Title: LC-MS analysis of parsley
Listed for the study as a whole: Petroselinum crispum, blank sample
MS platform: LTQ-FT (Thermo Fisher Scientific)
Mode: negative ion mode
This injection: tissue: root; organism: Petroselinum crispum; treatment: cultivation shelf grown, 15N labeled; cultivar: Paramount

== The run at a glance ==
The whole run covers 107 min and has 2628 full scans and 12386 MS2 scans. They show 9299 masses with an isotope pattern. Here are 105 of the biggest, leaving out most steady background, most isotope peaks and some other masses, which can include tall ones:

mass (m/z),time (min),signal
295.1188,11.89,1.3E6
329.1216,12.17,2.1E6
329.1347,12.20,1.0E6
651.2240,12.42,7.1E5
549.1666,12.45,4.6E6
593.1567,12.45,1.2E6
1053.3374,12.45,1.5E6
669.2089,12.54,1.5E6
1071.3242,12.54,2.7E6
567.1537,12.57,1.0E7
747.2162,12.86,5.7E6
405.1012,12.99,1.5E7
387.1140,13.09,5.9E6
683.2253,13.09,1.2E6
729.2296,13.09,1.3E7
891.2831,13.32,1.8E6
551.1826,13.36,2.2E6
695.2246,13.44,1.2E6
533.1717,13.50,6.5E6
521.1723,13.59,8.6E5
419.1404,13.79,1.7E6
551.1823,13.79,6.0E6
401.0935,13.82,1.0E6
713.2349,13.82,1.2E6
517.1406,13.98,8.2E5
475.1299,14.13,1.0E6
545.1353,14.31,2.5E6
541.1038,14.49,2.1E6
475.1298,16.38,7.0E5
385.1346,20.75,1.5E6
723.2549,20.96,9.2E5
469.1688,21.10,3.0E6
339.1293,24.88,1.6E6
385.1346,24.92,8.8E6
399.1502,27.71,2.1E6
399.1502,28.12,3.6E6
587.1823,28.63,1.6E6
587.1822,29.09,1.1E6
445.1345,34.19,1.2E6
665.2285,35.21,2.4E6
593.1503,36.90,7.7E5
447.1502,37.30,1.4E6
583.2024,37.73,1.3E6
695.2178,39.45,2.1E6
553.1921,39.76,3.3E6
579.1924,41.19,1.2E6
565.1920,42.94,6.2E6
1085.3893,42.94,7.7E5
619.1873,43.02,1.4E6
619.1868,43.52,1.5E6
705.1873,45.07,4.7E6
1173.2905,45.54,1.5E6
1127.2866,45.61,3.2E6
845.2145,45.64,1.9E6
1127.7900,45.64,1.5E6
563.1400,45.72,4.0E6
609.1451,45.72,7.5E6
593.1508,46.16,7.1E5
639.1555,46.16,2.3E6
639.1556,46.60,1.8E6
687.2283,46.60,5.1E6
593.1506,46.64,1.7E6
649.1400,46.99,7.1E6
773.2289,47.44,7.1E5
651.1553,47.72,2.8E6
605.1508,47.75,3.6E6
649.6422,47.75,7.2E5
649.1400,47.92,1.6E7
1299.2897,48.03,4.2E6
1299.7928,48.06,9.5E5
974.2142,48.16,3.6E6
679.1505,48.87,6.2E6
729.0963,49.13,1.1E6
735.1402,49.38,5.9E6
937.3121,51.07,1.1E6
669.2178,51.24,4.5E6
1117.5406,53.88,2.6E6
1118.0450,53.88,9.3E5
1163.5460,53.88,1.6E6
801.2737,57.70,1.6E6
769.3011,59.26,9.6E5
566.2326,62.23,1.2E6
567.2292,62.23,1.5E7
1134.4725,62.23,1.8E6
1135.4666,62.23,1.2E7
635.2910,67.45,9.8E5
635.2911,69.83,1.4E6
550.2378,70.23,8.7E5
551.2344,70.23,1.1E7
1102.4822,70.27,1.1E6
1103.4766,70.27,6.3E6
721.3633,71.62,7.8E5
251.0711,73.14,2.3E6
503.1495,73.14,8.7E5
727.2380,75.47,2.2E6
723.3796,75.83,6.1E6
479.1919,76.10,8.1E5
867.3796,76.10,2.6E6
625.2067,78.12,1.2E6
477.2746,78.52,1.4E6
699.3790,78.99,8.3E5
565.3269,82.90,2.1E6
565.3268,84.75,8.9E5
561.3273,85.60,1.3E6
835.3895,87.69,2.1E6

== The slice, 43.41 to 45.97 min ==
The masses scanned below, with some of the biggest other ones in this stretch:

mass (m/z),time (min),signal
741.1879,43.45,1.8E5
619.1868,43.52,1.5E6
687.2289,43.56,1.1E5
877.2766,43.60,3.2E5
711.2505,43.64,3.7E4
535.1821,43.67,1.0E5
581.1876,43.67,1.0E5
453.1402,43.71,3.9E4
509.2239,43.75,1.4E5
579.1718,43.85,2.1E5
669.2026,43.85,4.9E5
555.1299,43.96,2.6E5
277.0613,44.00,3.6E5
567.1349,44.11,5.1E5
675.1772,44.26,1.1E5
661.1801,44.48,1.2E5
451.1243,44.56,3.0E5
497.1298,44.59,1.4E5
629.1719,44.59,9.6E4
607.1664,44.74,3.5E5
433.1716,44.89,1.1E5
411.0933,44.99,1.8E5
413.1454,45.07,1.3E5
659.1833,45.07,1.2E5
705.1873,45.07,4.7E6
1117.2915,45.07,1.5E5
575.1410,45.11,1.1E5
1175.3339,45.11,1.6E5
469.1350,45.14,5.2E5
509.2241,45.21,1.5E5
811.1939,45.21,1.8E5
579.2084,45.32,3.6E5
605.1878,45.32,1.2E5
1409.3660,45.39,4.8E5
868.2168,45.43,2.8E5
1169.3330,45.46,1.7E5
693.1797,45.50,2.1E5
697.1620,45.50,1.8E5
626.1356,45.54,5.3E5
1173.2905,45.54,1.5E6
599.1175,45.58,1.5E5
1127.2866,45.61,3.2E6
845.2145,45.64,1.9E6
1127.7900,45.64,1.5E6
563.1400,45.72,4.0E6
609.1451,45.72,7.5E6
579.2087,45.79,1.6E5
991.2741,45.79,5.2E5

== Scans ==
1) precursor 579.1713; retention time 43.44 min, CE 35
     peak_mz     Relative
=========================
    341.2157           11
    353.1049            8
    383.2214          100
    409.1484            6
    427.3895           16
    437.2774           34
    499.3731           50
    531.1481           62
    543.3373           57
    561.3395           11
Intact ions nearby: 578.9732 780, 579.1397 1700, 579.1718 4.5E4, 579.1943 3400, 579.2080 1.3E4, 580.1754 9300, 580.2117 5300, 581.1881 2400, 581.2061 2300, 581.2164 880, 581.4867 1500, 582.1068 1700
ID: Best ion formula, uncertain: C27H31O14-. Some main peaks are unassigned, so the spectrum may be mixed.

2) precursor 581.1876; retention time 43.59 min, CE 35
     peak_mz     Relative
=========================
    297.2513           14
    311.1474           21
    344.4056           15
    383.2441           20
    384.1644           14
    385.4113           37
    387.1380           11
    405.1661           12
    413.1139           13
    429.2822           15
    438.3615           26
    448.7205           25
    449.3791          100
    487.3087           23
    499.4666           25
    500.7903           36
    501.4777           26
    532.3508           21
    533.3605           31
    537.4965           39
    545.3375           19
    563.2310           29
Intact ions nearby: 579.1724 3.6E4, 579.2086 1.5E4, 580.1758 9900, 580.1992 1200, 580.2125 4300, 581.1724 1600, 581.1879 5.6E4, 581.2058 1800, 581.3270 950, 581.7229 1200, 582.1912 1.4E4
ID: Best ion formula, uncertain: C27H33O14-. Some main peaks are unassigned, so the spectrum may be mixed.

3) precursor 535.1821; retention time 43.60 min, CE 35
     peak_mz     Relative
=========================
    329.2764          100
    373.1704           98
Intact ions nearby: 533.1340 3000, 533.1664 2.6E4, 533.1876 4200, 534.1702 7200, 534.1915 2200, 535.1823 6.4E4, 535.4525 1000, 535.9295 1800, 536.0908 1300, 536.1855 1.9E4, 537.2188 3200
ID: Best ion formula, uncertain: C26H31O12-. Another ion of the same compound would help confirm this. Some main peaks are unassigned, so the spectrum may be mixed.

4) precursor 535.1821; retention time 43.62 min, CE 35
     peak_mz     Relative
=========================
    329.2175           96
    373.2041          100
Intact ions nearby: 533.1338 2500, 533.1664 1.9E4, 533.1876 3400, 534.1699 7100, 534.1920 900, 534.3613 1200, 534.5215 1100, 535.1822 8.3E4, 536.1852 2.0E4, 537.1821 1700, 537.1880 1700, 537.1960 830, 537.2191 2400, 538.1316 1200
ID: Best ion formula, uncertain: C26H31O12-. Another ion of the same compound would help confirm this.

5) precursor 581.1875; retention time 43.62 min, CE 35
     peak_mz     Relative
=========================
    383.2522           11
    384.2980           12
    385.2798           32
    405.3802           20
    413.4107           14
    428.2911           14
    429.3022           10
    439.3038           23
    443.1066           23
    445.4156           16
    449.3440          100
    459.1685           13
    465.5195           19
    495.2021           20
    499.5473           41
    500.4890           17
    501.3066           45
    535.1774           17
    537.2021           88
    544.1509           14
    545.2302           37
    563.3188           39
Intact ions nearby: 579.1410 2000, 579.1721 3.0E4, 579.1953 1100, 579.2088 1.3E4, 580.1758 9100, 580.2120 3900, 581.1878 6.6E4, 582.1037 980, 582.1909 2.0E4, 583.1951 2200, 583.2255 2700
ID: Best ion formula, uncertain: C27H33O14-. Some main peaks are unassigned, so the spectrum may be mixed.

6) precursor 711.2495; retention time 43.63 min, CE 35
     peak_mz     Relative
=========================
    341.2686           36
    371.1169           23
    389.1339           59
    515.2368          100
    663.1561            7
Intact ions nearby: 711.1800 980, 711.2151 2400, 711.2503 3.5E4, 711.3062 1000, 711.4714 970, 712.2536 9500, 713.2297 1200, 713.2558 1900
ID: Ranked ion formulas (unconfirmed): C27H44N4O16P- 0.56. The first would be C27H45N4O16P as [M-H]-.

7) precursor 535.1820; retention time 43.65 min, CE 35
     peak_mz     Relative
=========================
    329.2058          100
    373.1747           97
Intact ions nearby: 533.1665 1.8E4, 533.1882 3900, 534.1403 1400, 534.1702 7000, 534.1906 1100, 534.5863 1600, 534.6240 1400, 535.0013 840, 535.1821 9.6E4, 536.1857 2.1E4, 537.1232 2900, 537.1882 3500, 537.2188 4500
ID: Best ion formula, uncertain: C26H31O12-. Another ion of the same compound would help confirm this. Some main peaks are unassigned, so the spectrum may be mixed.

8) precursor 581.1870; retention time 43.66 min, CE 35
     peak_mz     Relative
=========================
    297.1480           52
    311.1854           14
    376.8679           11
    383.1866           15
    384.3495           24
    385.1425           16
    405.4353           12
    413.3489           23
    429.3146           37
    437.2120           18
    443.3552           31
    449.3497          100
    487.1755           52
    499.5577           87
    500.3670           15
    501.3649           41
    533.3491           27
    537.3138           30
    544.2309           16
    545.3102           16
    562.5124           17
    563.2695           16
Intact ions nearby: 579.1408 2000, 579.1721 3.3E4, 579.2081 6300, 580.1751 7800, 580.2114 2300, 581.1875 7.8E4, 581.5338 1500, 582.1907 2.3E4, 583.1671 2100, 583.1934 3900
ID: Best ion formula, uncertain: C27H33O14-. Some main peaks are unassigned, so the spectrum may be mixed.

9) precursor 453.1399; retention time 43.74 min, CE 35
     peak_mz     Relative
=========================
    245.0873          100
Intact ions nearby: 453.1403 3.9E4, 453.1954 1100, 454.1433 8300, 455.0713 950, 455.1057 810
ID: C21H25O11-; most likely C20H24O9 as [M+HCOO]-. No structure assigned. (p = 0.85).
Fragment ions:
- 245.0873 C7H17O9-

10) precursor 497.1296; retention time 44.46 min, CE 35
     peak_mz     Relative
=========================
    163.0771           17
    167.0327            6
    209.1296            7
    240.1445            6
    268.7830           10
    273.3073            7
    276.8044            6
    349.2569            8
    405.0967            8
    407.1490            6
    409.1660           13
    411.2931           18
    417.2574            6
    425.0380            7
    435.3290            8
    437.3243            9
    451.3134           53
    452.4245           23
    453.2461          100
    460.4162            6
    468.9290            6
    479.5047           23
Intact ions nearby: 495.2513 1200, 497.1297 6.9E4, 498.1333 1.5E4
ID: Best ion formula, uncertain: C22H25O13-. Some main peaks are unassigned, so the spectrum may be mixed.

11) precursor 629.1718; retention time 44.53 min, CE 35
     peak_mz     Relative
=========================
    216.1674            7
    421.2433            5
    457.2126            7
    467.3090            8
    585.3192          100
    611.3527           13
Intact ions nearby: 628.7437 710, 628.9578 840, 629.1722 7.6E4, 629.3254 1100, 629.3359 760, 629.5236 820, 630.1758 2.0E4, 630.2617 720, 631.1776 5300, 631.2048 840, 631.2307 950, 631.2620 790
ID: Best ion formula, uncertain: C27H33O17-. A better scan would help confirm this. Some main peaks are unassigned, so the spectrum may be mixed.

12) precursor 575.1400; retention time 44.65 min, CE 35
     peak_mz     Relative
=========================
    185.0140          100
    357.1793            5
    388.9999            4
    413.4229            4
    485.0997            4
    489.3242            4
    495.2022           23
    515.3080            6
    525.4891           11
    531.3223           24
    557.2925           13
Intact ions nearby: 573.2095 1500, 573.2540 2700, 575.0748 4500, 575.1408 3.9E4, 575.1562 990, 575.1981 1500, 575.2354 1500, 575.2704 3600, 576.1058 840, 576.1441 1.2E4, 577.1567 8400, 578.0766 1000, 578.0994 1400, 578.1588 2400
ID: Best ion formula, uncertain: C27H27O14-. Some main peaks are unassigned, so the spectrum may be mixed.

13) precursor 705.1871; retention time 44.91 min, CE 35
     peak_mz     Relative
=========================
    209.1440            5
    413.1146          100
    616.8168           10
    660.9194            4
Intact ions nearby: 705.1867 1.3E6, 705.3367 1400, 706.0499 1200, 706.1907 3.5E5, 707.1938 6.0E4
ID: Best formula C28H33F3N4O14 as [M-H]-; not identified further.

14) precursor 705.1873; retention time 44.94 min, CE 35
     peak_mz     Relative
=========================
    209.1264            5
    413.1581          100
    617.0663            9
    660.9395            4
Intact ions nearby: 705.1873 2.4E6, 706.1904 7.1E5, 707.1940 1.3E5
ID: Best ion formula, uncertain: C29H37O20-. Another ion of the same compound would help confirm this.

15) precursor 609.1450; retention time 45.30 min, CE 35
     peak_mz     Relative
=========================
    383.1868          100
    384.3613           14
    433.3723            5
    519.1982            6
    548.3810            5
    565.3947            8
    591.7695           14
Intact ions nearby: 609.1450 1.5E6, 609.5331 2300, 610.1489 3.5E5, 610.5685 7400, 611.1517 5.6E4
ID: Best ion formula, uncertain: C27H29O16-. (p = 0.65)

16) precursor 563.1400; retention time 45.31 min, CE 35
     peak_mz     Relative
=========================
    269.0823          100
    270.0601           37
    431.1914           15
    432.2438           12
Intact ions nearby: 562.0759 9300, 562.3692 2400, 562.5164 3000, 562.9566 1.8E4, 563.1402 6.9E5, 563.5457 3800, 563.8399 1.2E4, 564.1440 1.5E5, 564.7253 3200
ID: Best ion formula, uncertain: C26H27O14-. (p = 0.66).
Fragment ions:
- 269.0823 C16H13O4-
Candidates for C25H26O12 [M+HCOO]-, with the chance of each:
- 6'-Malonyl-3-Glu Medicarpin (NMR), COc1ccc2c(c1)OC1c3ccc(OC4OC(COC(=O)CC(=O)O)C(O)C(O)C4O)cc3OCC21 (15%)
- none of these (85%)

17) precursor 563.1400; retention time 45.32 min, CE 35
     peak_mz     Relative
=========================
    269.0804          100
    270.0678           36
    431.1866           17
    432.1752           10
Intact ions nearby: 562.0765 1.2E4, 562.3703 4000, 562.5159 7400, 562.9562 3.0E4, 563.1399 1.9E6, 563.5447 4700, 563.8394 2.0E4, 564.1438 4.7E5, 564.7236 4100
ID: The ion is C26H27O14-. A better scan would help confirm this.

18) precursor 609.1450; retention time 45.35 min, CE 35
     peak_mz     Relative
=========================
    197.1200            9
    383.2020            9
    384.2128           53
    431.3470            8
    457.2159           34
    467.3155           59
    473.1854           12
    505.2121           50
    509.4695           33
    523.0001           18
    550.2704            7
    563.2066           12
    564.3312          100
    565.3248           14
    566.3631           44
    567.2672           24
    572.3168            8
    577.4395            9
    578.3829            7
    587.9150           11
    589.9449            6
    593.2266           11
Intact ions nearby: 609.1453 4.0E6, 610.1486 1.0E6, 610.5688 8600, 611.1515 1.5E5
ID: Best ion formula, uncertain: C27H29O16-. Some main peaks are unassigned, so the spectrum may be mixed.

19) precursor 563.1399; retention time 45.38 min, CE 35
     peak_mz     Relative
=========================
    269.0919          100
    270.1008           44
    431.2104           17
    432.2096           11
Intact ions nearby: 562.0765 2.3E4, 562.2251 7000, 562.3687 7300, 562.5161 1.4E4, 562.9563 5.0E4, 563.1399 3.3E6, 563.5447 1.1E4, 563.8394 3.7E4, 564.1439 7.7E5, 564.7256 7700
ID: The ion is C26H27O14-. A better scan would help confirm this. Some main peaks are unassigned, so the spectrum may be mixed.

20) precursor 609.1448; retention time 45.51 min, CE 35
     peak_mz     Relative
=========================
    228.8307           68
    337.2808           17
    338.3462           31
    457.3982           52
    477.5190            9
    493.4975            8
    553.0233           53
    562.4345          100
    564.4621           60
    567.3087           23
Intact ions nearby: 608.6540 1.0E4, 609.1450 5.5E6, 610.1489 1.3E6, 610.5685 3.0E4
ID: Best ion formula, uncertain: C27H29O16-. Some main peaks are unassigned, so the spectrum may be mixed.

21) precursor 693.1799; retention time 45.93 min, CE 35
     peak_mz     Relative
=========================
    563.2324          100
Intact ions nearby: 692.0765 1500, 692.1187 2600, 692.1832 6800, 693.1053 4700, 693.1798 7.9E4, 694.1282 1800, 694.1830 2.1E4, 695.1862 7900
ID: Ranked ion formulas (unconfirmed): C22H39N4O17P2- 0.27.

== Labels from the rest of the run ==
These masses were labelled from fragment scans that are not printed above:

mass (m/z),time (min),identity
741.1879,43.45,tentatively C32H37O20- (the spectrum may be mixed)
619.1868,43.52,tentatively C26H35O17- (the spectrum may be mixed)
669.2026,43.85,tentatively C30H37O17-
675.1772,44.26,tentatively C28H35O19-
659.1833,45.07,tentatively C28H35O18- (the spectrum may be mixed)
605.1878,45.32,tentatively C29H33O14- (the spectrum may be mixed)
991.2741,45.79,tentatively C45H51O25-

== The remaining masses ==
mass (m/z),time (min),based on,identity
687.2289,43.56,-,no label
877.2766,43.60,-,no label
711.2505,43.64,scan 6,no label
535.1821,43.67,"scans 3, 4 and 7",tentatively C26H31O12- (the spectrum may be mixed)
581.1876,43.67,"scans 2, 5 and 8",tentatively C27H33O14- (the spectrum may be mixed)
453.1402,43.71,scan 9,probably C20H24O9 [M+HCOO]-
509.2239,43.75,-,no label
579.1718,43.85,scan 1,tentatively C27H31O14- (the spectrum may be mixed)
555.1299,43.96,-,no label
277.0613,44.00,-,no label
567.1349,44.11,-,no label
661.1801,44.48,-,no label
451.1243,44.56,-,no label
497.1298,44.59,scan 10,tentatively C22H25O13- (the spectrum may be mixed)
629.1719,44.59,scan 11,tentatively C27H33O17- (the spectrum may be mixed)
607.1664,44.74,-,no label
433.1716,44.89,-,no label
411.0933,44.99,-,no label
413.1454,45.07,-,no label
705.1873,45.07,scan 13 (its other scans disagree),probably C28H33F3N4O14 [M-H]-
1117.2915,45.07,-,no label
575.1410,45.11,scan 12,tentatively C27H27O14- (the spectrum may be mixed)
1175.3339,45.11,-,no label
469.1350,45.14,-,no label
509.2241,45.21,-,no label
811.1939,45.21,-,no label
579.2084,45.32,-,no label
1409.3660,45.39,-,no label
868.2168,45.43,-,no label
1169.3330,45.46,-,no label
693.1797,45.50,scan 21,no label
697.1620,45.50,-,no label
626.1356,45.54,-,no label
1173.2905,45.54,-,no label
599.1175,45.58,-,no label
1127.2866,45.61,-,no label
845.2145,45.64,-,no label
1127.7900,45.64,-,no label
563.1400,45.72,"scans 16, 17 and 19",tentatively C26H27O14-
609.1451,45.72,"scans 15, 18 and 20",tentatively C27H29O16-
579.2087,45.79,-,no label